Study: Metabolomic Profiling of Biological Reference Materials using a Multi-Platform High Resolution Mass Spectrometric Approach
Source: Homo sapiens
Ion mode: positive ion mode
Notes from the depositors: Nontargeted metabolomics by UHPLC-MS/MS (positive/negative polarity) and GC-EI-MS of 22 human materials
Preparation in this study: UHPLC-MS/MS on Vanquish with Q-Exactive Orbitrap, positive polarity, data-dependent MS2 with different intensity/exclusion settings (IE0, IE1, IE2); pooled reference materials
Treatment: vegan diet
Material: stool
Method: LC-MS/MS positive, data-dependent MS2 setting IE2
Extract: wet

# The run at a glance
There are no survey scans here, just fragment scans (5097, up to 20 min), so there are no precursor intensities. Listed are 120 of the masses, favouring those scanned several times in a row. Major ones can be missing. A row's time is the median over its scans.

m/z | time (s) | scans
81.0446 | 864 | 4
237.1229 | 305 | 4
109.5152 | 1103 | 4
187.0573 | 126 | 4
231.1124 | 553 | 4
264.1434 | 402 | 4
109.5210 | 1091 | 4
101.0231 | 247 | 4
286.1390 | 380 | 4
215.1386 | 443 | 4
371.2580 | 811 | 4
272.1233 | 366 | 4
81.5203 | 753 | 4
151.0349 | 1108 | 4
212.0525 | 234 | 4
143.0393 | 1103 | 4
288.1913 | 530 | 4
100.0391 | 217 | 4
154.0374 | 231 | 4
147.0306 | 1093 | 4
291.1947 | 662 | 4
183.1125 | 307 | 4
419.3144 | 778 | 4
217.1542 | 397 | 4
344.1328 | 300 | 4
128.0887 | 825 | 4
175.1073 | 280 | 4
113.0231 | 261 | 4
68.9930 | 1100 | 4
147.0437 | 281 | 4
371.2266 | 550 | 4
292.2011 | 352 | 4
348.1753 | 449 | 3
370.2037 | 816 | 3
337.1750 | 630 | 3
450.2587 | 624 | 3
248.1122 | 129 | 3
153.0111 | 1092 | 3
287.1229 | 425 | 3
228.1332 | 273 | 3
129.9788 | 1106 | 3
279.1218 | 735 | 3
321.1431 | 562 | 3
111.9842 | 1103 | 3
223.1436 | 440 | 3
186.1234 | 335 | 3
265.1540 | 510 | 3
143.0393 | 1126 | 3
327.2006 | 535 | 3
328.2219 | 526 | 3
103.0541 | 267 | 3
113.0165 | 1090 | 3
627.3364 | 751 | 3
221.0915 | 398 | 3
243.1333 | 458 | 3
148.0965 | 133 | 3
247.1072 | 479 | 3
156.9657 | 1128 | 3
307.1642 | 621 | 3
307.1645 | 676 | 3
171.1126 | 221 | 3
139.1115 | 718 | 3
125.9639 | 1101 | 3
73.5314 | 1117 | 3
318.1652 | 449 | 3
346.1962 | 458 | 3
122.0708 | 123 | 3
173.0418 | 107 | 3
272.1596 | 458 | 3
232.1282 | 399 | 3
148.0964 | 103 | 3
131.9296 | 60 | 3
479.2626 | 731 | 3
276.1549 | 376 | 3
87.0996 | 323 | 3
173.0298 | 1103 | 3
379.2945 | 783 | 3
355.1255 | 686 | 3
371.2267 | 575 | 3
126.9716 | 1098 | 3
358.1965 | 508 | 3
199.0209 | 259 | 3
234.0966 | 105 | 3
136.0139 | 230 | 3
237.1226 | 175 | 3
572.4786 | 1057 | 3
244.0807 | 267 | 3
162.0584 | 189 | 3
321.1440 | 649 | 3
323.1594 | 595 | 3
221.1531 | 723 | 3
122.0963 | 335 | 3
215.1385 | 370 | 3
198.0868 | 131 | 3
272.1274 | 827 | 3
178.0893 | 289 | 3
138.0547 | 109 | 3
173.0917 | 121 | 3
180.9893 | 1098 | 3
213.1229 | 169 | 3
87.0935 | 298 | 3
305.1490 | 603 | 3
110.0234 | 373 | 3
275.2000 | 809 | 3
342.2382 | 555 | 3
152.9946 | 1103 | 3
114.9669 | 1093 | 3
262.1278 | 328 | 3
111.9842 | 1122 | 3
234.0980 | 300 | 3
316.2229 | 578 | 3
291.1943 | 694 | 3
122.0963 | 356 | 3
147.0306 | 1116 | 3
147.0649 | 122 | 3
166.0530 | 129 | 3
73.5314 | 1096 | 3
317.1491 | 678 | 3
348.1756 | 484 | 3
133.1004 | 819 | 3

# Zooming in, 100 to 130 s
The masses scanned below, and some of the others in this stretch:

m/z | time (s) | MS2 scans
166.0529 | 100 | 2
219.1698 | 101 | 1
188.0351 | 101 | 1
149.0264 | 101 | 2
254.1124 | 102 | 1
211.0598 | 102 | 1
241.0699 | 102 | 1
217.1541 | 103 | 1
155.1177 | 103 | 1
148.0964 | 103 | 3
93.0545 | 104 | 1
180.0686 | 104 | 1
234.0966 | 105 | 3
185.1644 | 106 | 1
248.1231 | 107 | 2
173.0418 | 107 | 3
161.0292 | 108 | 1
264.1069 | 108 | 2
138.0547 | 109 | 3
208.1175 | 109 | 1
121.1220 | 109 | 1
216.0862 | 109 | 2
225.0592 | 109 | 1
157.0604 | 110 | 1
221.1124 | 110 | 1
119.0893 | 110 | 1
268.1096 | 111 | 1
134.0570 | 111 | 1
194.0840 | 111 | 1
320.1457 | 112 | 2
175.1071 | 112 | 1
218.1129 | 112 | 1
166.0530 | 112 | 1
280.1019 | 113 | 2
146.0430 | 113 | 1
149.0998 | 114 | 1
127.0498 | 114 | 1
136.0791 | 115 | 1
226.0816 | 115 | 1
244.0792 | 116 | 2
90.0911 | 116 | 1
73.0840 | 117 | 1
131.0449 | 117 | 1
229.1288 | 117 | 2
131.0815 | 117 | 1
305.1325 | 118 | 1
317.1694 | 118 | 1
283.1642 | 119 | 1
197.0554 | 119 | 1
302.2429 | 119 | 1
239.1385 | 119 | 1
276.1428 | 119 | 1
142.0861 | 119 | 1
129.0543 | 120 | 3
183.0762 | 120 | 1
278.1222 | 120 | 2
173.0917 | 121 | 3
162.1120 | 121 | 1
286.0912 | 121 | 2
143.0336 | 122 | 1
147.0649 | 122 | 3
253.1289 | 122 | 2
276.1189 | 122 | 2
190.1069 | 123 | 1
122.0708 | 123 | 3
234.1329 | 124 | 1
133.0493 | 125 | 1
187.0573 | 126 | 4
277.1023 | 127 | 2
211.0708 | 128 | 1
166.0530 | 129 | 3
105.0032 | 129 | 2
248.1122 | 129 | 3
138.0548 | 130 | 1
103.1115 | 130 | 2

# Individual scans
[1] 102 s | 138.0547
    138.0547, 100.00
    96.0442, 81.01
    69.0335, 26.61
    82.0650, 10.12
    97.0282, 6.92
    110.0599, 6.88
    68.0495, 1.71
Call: Ion formula C7H8NO2+; adduct and structure open.
Peak assignments:
m/z 69.0335 C4H5O+ loss of C3H3NO
m/z 82.0650 C5H8N+ loss of C2O2
m/z 96.0442 C5H6NO+ loss of C2H2O
m/z 97.0282 C5H5O2+ loss of C2H3N
m/z 110.0599 C6H8NO+ loss of CO
m/z 138.0547 C7H8NO2+ precursor

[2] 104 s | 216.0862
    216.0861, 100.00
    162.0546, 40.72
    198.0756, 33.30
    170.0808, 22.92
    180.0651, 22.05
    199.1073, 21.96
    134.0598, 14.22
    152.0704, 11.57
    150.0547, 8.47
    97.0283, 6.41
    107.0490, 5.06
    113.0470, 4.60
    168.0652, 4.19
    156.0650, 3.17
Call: Ion formula C9H14NO5+; adduct and structure open.
Peak assignments:
m/z 97.0283 C5H5O2+
m/z 107.0490 C7H7O+
m/z 134.0598 C8H8NO+
m/z 150.0547 C8H8NO2+
m/z 152.0704 C8H10NO2+ loss of CH2O2 + H2O
m/z 156.0650 C7H10NO3+ loss of C2H4O2
m/z 162.0546 C9H8NO2+ loss of 3 H2O
m/z 168.0652 C8H10NO3+ loss of CH4O2
m/z 170.0808 C8H12NO3+ loss of CH2O2
m/z 180.0651 C9H10NO3+ loss of 2 H2O
m/z 198.0756 C9H12NO4+ loss of H2O
m/z 216.0861 C9H14NO5+ precursor

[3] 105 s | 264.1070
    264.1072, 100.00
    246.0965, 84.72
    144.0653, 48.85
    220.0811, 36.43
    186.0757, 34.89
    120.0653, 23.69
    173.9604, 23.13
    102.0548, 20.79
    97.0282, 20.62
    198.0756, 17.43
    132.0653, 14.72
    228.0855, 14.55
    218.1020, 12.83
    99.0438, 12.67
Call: Ion formula C10H18NO7+; adduct and structure open.
Peak assignments:
m/z 97.0282 C5H5O2+
m/z 99.0438 C5H7O2+
m/z 102.0548 C4H8NO2+
m/z 120.0653 C4H10NO3+
m/z 132.0653 C5H10NO3+
m/z 144.0653 C6H10NO3+
m/z 186.0757 C8H12NO4+ loss of C2H6O3
m/z 198.0756 C9H12NO4+
m/z 218.1020 C9H16NO5+ loss of CH2O2
m/z 220.0811 C8H14NO6+ loss of C2H4O
m/z 228.0855 C10H14NO5+ loss of 2 H2O
m/z 246.0965 C10H16NO6+ loss of H2O
m/z 264.1072 C10H18NO7+ precursor

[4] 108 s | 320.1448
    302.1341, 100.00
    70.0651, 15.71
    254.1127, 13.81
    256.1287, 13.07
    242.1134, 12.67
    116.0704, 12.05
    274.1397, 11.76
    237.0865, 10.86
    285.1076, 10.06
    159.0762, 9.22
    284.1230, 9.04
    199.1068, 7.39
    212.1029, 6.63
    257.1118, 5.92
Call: Ion formula C12H22N3O7+; adduct and structure open.
Peak assignments:
m/z 70.0651 C4H8N+
m/z 116.0704 C5H10NO2+
m/z 159.0762 C6H11N2O3+
m/z 199.1068 C9H15N2O3+
m/z 212.1029 C9H14N3O3+
m/z 237.0865 C11H13N2O4+
m/z 242.1134 C10H16N3O4+ loss of C2H6O3
m/z 254.1127 C11H16N3O4+
m/z 256.1287 C11H18N3O4+ loss of CH2O2 + H2O
m/z 257.1118 C11H17N2O5+ loss of CH5NO2
m/z 274.1397 C11H20N3O5+ loss of CH2O2
m/z 284.1230 C12H18N3O5+ loss of 2 H2O
m/z 285.1076 C12H17N2O6+ loss of H2O + NH3
m/z 302.1341 C12H20N3O6+ loss of H2O

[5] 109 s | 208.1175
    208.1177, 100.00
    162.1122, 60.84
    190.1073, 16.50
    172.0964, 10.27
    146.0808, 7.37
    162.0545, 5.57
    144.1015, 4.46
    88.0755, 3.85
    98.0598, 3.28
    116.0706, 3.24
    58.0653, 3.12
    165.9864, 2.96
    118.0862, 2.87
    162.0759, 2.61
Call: Likely formula C8H17NO5 ([M+H]+, ion C8H18NO5+).
Chance of each structure for C8H17NO5 [M+H]+:
8% CC(C)(NCC(O)C(O)CO)C(=O)O
3% CCC(NCC(O)C(O)CO)C(=O)O (in silico)
89% other
Peak assignments:
m/z 58.0653 C3H8N+
m/z 88.0755 C4H10NO+
m/z 98.0598 C5H8NO+
m/z 116.0706 C5H10NO2+ loss of C3H8O3
m/z 118.0862 C5H12NO2+ loss of C3H6O3
m/z 144.1015 C7H14NO2+ loss of CH2O2 + H2O
m/z 146.0808 C6H12NO3+ loss of C2H6O2
m/z 162.0759 C6H12NO4+ loss of C2H6O
m/z 162.1122 C7H16NO3+ loss of CH2O2
m/z 172.0964 C8H14NO3+ loss of 2 H2O
m/z 190.1073 C8H16NO4+ loss of H2O
m/z 208.1177 C8H18NO5+ precursor

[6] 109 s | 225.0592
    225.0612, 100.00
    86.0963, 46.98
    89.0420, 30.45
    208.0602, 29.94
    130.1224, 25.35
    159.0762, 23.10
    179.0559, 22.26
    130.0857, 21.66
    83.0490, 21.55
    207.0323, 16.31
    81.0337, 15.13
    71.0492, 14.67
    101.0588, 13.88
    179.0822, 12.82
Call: Small ions: 83.0490 C5H7O+, 81.0337 C5H5O+, 71.0492 C4H7O+.

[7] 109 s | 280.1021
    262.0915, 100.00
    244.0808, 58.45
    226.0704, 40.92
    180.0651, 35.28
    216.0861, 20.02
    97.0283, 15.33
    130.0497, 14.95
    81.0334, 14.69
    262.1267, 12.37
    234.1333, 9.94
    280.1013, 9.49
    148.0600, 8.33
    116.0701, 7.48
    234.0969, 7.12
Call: Likely formula C10H17NO8 ([M+H]+, ion C10H18NO8+).
Chance of each structure for C10H17NO8 [M+H]+:
7% O=C(O)CCC(NCC1(O)OCC(O)C1O)C(=O)O (in silico)
4% O=C(O)CCC(NCC(=O)C(O)C(O)CO)C(=O)O (in silico)
4% NC(CCC(=O)O)C(=O)OCC1OC(O)C(O)C1O
85% other
Peak assignments:
m/z 81.0334 C5H5O+
m/z 97.0283 C5H5O2+
m/z 116.0701 C5H10NO2+
m/z 130.0497 C5H8NO3+
m/z 148.0600 C5H10NO4+
m/z 180.0651 C9H10NO3+
m/z 216.0861 C9H14NO5+ loss of CH2O2 + H2O
m/z 226.0704 C10H12NO5+ loss of 3 H2O
m/z 234.0969 C9H16NO6+ loss of CH2O2
m/z 244.0808 C10H14NO6+ loss of 2 H2O
m/z 262.0915 C10H16NO7+ loss of H2O
m/z 280.1013 C10H18NO8+ precursor

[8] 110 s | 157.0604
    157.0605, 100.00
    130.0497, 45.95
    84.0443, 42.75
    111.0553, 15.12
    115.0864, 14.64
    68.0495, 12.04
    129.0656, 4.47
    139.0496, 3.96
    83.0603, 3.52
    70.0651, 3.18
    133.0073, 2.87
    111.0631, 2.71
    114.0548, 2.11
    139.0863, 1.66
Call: Ion formula C6H9N2O3+; adduct and structure open.
Peak assignments:
m/z 68.0495 C4H6N+ loss of C2H3NO3
m/z 70.0651 C4H8N+ loss of C2HNO3
m/z 83.0603 C4H7N2+ loss of C2H2O3
m/z 84.0443 C4H6NO+ loss of C2H3NO2
m/z 111.0553 C5H7N2O+ loss of CH2O2
m/z 114.0548 C5H8NO2+ loss of HNCO
m/z 129.0656 C5H9N2O2+ loss of CO
m/z 130.0497 C5H8NO3+ loss of HCN
m/z 139.0496 C6H7N2O2+ loss of H2O
m/z 157.0605 C6H9N2O3+ precursor

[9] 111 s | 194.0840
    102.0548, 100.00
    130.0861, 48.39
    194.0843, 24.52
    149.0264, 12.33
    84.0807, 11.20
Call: Likely formula C7H15NO3S ([M+H]+, ion C7H16NO3S+).
Chance of each structure for C7H15NO3S [M+H]+:
19% CCNC(CCS(C)=O)C(=O)O (in silico)
81% other
Peak assignments:
m/z 84.0807 C5H10N+
m/z 102.0548 C4H8NO2+ loss of C3H8OS
m/z 130.0861 C6H12NO2+ loss of CH4OS
m/z 149.0264 C5H9O3S+ loss of C2H7N
m/z 194.0843 C7H16NO3S+ precursor

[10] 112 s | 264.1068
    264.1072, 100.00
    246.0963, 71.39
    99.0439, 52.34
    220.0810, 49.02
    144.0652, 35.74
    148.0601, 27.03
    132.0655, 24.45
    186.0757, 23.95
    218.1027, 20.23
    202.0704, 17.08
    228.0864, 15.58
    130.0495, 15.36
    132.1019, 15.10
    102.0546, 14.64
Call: Likely formula C10H19NO8 ([M+H-H2O]+, ion C10H18NO7+). A better scan would help confirm this.
Chance of each structure for C10H19NO8 [M+H-H2O]+:
11% CC(O)C(NCC1(O)OCC(O)C(O)C1O)C(=O)O
4% CC(O)C(NCC(=O)C(O)C(O)C(O)CO)C(=O)O
3% CC(O)C(NC(C=O)C(O)C(O)C(O)CO)C(=O)O (in silico)
82% other
Peak assignments:
m/z 99.0439 C5H7O2+
m/z 102.0546 C4H8NO2+
m/z 130.0495 C5H8NO3+
m/z 132.0655 C5H10NO3+
m/z 132.1019 C6H14NO2+
m/z 144.0652 C6H10NO3+
m/z 148.0601 C5H10NO4+
m/z 186.0757 C8H12NO4+ loss of C2H6O3
m/z 202.0704 C8H12NO5+ loss of C2H6O2
m/z 218.1027 C9H16NO5+ loss of CH2O2
m/z 220.0810 C8H14NO6+ loss of C2H4O
m/z 228.0864 C10H14NO5+ loss of 2 H2O
m/z 246.0963 C10H16NO6+ loss of H2O
m/z 264.1072 C10H18NO7+ precursor

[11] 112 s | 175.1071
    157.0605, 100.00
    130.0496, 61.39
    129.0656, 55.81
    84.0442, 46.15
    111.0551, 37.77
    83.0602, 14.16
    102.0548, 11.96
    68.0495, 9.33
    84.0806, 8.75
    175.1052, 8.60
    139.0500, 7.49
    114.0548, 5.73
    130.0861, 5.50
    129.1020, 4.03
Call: Likely formula C7H14N2O3 ([M+H]+, ion C7H15N2O3+).
Chance of each structure for C7H14N2O3 [M+H]+:
7% Theanine, CCNC(=O)CCC(N)C(=O)O
4% N-Alpha-Acetyl-Ornithine, CC(=O)NC(CCCN)C(=O)O
89% other
Peak assignments:
m/z 68.0495 C4H6N+
m/z 83.0602 C4H7N2+ loss of C3H8O3
m/z 84.0442 C4H6NO+ loss of C3H9NO2
m/z 84.0806 C5H10N+ loss of C2H5NO3
m/z 102.0548 C4H8NO2+ loss of C3H7NO
m/z 111.0551 C5H7N2O+
m/z 114.0548 C5H8NO2+ loss of C2H7NO
m/z 129.0656 C5H9N2O2+ loss of C2H6O
m/z 129.1020 C6H13N2O+ loss of CH2O2
m/z 130.0496 C5H8NO3+ loss of C2H7N
m/z 130.0861 C6H12NO2+ loss of CH3NO

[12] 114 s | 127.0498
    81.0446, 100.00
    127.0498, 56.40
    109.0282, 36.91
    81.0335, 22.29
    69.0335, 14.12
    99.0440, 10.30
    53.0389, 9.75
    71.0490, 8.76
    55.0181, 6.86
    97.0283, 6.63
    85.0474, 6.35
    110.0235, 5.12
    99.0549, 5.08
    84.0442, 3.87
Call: Likely formula C5H6N2O2 ([M+H]+, ion C5H7N2O2+).
Chance of each structure for C5H6N2O2 [M+H]+:
36% 4-imidazoleacetic acid, O=C(O)Cc1cnc[nH]1
7% 4,5-dihydropyrimidine-4-carboxylic acid, O=C(O)C1CC=NC=N1
57% other
Peak assignments:
m/z 53.0389 C4H5+ loss of CH2N2O2
m/z 55.0181 C3H3O+ loss of C2H4N2O
m/z 69.0335 C4H5O+ loss of CH2N2O
m/z 71.0490 C4H7O+ loss of CN2O
m/z 81.0446 C4H5N2+ loss of CH2O2
m/z 99.0549 C4H7N2O+ loss of CO
m/z 110.0235 C5H4NO2+ loss of NH3
m/z 127.0498 C5H7N2O2+ precursor

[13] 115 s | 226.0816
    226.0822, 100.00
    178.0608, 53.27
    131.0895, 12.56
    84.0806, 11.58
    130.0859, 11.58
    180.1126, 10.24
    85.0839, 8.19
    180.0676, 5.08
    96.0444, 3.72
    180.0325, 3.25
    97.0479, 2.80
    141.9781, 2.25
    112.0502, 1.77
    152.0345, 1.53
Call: [M+H]+ of C9H11N3O4; a weak lead is Ancitabine, N=c1ccn2c(n1)OC1C(O)C(CO)OC12 or something close to it.
Chance of each structure for C9H11N3O4 [M+H]+:
43% Ancitabine, N=c1ccn2c(n1)OC1C(O)C(CO)OC12
13% N=c1ccn2c(n1)OC1C(CO)C(O)OC12
8% N=c1ccn2c(n1)OC1OC(CO)C(O)C12
5% N=c1ccn2c(n1)OC1C(CO)OC2C1O
31% other
Peak assignments:
m/z 84.0806 C5H10N+
m/z 96.0444 C5H6NO+
m/z 130.0859 C6H12NO2+ loss of C3N2O2
m/z 178.0608 C8H8N3O2+ loss of CH4O2
m/z 226.0822 C9H12N3O4+ precursor

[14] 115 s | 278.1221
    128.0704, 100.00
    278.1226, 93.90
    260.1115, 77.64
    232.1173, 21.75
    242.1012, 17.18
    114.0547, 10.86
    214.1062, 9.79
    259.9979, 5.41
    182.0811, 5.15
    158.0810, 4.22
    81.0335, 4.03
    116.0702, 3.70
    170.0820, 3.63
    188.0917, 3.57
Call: Likely formula C11H19NO7 ([M+H]+, ion C11H20NO7+).
Chance of each structure for C11H19NO7 [M+H]+:
26% N-(1-Deoxy-1-fructosyl)proline, O=C(O)C1CCCN1CC1(O)OC(CO)C(O)C1O
16% O=C(O)C1CCCN1CC1(O)OCC(O)C(O)C1O
4% O=C(OCC1OC(O)C(O)C(O)C1O)C1CCCN1
4% O=CC(O)C(O)C(O)C(O)CN1CCCC1C(=O)O (in silico)
50% other
Peak assignments:
m/z 81.0335 C5H5O+
m/z 114.0547 C5H8NO2+
m/z 128.0704 C6H10NO2+
m/z 158.0810 C7H12NO3+
m/z 182.0811 C9H12NO3+
m/z 214.1062 C10H16NO4+ loss of CH2O2 + H2O
m/z 232.1173 C10H18NO5+ loss of CH2O2
m/z 242.1012 C11H16NO5+ loss of 2 H2O
m/z 260.1115 C11H18NO6+ loss of H2O
m/z 278.1226 C11H20NO7+ precursor

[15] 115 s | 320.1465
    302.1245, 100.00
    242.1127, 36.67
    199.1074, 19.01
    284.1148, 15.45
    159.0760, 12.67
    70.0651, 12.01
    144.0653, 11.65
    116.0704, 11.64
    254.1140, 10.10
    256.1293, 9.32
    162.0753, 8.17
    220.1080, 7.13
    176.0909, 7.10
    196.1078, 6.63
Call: Small ions: 159.0760 C6H11N2O3+, 144.0653 C6H10NO3+, 116.0704 C5H10NO2+, 70.0651 C4H8N+.

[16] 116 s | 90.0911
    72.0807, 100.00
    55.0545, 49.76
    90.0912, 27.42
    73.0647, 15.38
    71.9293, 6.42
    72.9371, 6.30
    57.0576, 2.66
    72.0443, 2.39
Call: Likely formula C4H11NO ([M+H]+, ion C4H12NO+).
Chance of each structure for C4H11NO [M+H]+:
25% 4-Amino-1-butanol, NCCCCO
6% butan-2-yl(oxido)azanium, CCC(C)[NH2+][O-]
6% 1-aminobutan-2-ol, CCC(O)CN
4% Dimethylethanolamine, CN(C)CCO
3% 2-aminobutan-1-ol, CCC(N)CO
56% other
Peak assignments:
m/z 55.0545 C4H7+ loss of H2O + NH3
m/z 72.0807 C4H10N+ loss of H2O
m/z 73.0647 C4H9O+ loss of NH3
m/z 90.0912 C4H12NO+ precursor

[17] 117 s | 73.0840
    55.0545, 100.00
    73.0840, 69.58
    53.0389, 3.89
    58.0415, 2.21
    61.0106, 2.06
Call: Ion formula C4H10N+; adduct and structure open. The selected precursor is its M+1 isotope peak.

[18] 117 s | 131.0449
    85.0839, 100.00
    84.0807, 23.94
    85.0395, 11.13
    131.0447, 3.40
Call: Ion formula probably C4H7N2O3+. May be an in-source fragment. Some main peaks are unassigned, so the spectrum may be mixed.

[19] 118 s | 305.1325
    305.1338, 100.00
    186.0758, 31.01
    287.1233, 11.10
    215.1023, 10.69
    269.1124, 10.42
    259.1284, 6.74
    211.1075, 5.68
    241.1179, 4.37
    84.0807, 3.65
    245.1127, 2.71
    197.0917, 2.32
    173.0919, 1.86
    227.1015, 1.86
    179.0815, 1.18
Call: Likely formula C12H20N2O7 ([M+H]+, ion C12H21N2O7+).
Chance of each structure for C12H20N2O7 [M+H]+:
12% Deoxymugineic acid (DMA), O=C(O)C(O)CCNC(CCN1CCC1C(=O)O)C(=O)O
88% other
Peak assignments:
m/z 84.0807 C5H10N+
m/z 173.0919 C7H13N2O3+
m/z 186.0758 C8H12NO4+
m/z 197.0917 C9H13N2O3+
m/z 211.1075 C10H15N2O3+ loss of C2H6O4
m/z 215.1023 C9H15N2O4+ loss of C3H6O3
m/z 227.1015 C10H15N2O4+ loss of C2H6O3
m/z 241.1179 C11H17N2O4+ loss of CH2O2 + H2O
m/z 245.1127 C10H17N2O5+ loss of C2H4O2
m/z 259.1284 C11H19N2O5+ loss of CH2O2
m/z 269.1124 C12H17N2O5+ loss of 2 H2O
m/z 287.1233 C12H19N2O6+ loss of H2O
m/z 305.1338 C12H21N2O7+ precursor

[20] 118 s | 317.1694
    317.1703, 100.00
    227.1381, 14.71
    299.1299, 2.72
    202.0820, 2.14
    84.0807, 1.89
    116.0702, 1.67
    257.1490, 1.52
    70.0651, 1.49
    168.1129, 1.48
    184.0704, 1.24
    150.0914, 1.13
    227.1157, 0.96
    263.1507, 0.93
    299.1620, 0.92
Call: Losses from the precursor: C2H4O2 to 257.1490. Small ions: 168.1129 C8H14N3O+, 150.0914 C9H12NO+, 116.0702 C5H10NO2+, 84.0807 C5H10N+, 70.0651 C4H8N+. Ranked ion formulas (unconfirmed): C14H25N2O6+ 0.41.

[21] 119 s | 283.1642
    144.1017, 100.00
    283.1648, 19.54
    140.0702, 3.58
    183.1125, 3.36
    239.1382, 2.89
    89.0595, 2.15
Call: Small ions: 144.1017 C7H14NO2+. Ranked ion formulas (unconfirmed): C14H23N2O4+ 0.84. Top candidate: [M+H]+ of C14H22N2O4.

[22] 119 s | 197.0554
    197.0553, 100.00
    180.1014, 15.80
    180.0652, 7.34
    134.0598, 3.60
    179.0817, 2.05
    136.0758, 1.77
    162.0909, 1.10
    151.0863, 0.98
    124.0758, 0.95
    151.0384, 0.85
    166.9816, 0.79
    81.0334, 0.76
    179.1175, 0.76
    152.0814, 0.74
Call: Unknown.

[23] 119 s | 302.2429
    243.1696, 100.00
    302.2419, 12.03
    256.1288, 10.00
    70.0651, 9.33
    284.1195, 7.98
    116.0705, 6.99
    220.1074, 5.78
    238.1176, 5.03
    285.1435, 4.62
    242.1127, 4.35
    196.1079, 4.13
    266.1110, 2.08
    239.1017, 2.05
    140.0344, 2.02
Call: Losses from the precursor: C3H9N to 243.1696. Small ions: 116.0705 C5H10NO2+, 70.0651 C4H8N+. Ranked ion formulas (unconfirmed): C15H32N3O3+ 0.20.

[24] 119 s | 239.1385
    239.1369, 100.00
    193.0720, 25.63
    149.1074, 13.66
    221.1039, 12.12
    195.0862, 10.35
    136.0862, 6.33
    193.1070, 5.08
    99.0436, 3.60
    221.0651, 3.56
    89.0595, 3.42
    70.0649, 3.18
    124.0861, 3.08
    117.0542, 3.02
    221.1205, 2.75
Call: Small ions: 149.1074 C9H13N2+, 117.0542 C5H9O3+, 99.0436 C5H7O2+, 89.0595 C4H9O2+, 70.0649 C4H8N+.

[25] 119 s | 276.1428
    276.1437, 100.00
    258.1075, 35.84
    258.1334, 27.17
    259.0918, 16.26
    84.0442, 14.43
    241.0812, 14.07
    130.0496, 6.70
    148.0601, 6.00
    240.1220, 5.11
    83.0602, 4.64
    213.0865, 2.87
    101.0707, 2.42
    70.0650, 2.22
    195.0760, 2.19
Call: Ion formula probably C12H22NO6+. A better scan would help confirm this.

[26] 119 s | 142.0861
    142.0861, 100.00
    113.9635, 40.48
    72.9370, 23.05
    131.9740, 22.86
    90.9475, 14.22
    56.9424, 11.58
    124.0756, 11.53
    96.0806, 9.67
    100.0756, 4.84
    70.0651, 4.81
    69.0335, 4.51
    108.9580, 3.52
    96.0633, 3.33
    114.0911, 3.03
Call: Ion formula probably C7H12NO2+.

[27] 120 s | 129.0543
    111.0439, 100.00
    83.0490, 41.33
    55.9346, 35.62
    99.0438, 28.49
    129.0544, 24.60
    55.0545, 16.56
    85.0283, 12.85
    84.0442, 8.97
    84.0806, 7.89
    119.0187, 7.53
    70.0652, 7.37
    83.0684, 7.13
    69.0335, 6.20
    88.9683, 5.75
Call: Ion formula C6H9O3+; adduct and structure open.
Chance of each structure:
8% Isosorbide, OC1COC2C(O)COC12 as [M+H-H2O]+
8% 1,6-dihydroxyhexane-3,4-dione, O=C(CCO)C(=O)CCO as [M+H-H2O]+
4% 4,5-dioxohexanal, CC(=O)C(=O)CCC=O as [M+H]+
80% other
Peak assignments:
m/z 55.0545 C4H7+ loss of C2H2O3
m/z 69.0335 C4H5O+ loss of C2H4O2
m/z 83.0490 C5H7O+ loss of CH2O2
m/z 85.0283 C4H5O2+ loss of C2H4O
m/z 99.0438 C5H7O2+ loss of CH2O
m/z 111.0439 C6H7O2+ loss of H2O
m/z 129.0544 C6H9O3+ precursor

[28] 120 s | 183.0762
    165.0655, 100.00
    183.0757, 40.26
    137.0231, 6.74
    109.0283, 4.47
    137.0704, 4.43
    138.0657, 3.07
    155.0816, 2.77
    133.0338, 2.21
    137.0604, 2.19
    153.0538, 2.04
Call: Ion formula C8H11N2O3+; adduct and structure open.
Peak assignments:
m/z 109.0283 C6H5O2+ loss of C2H6N2O
m/z 137.0231 C7H5O3+ loss of CH6N2
m/z 137.0704 C7H9N2O+ loss of CH2O2
m/z 165.0655 C8H9N2O2+ loss of H2O
m/z 183.0757 C8H11N2O3+ precursor

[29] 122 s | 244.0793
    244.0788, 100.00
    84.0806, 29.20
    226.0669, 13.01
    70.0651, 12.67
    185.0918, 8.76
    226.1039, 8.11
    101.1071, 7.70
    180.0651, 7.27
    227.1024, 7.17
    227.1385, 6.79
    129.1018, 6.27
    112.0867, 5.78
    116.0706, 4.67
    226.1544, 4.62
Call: Ion formula probably C8H15NNaO6+. This ion alone may not settle the call.

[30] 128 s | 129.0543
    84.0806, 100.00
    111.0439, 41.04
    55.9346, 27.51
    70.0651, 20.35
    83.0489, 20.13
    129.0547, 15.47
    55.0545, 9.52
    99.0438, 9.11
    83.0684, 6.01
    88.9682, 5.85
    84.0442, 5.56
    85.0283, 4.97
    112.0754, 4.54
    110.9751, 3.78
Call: Losses from the precursor: H2O to 111.0439, CH2O2 to 83.0489. Small ions: 111.0439 C6H7O2+, 99.0438 C5H7O2+, 84.0442 C4H6NO+, 83.0489 C5H7O+, 55.0545 C4H7+.

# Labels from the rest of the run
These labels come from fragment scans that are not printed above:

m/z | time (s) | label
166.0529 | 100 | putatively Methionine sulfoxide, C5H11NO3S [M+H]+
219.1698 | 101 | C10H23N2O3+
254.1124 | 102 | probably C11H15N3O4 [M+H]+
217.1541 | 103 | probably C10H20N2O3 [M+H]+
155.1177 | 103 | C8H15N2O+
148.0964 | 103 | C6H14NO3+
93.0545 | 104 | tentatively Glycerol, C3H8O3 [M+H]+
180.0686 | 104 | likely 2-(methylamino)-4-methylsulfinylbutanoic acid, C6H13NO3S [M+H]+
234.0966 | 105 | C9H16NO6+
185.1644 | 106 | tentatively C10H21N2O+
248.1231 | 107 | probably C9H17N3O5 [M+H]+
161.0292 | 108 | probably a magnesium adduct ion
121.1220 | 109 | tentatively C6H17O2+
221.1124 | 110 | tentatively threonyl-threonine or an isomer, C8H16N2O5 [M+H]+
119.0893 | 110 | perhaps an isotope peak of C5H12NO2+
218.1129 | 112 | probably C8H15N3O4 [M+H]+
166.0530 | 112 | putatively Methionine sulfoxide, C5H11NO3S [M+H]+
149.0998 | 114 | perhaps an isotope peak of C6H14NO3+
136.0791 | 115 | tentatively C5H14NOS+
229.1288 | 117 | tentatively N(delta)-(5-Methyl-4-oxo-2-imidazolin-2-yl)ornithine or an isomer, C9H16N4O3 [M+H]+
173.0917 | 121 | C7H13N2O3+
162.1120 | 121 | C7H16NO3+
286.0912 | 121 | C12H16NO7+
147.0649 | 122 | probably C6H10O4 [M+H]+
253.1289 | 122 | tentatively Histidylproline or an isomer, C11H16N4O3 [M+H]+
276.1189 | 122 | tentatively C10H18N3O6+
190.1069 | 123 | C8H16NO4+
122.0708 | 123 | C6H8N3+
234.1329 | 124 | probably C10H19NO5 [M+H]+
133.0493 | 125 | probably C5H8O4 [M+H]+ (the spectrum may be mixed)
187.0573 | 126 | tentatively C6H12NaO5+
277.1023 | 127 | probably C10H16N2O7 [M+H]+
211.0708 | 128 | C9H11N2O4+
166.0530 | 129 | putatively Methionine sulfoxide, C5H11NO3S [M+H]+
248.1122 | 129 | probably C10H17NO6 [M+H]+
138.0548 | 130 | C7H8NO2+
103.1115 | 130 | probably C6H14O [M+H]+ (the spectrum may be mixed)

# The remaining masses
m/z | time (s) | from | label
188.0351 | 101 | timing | probably [M+Na]+ of the molecule that gives 166.0529 (putatively Methionine sulfoxide)
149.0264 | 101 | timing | probably [M+H-NH3]+ of the molecule that gives 166.0529 (putatively Methionine sulfoxide)
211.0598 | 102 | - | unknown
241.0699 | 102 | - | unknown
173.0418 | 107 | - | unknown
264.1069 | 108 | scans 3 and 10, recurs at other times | probably C10H19NO8 [M+H-H2O]+ (perhaps background, or a peak's tail)
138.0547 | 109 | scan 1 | C7H8NO2+
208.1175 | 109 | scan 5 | probably C8H17NO5 [M+H]+
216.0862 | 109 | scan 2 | C9H14NO5+
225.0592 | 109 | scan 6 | unknown
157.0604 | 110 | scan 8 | C6H9N2O3+
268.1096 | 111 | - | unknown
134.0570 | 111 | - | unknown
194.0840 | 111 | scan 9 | probably C7H15NO3S [M+H]+
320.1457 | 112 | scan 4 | C12H22N3O7+
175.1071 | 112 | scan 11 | probably C7H14N2O3 [M+H]+
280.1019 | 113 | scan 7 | probably C10H17NO8 [M+H]+
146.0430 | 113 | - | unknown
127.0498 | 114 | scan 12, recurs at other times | probably C5H6N2O2 [M+H]+ (perhaps background, or a peak's tail)
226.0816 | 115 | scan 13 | tentatively Ancitabine or an isomer, C9H11N3O4 [M+H]+
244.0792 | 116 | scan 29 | tentatively C8H15NNaO6+
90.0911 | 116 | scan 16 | probably C4H11NO [M+H]+
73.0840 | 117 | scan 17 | perhaps an isotope peak of C4H10N+
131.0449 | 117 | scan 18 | tentatively C4H7N2O3+ (the spectrum may be mixed)
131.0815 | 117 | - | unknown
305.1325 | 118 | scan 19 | probably C12H20N2O7 [M+H]+
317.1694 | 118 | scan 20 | unknown
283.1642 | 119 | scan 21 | unknown
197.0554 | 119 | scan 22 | unknown
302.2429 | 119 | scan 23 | unknown
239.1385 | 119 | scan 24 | unknown
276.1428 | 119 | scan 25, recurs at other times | tentatively C12H22NO6+ (perhaps background, or a peak's tail)
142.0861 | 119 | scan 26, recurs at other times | tentatively C7H12NO2+ (perhaps background, or a peak's tail)
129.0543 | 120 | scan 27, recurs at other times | C6H9O3+ (perhaps background, or a peak's tail)
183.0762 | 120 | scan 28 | C8H11N2O3+
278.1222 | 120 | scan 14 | probably C11H19NO7 [M+H]+
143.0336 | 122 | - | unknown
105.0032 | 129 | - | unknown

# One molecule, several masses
- At 100 s, 3 masses probably come from one molecule, putatively Methionine sulfoxide (C5H11NO3S): 166.0529 [M+H]+, 188.0351 [M+Na]+ and 149.0264 [M+H-NH3]+.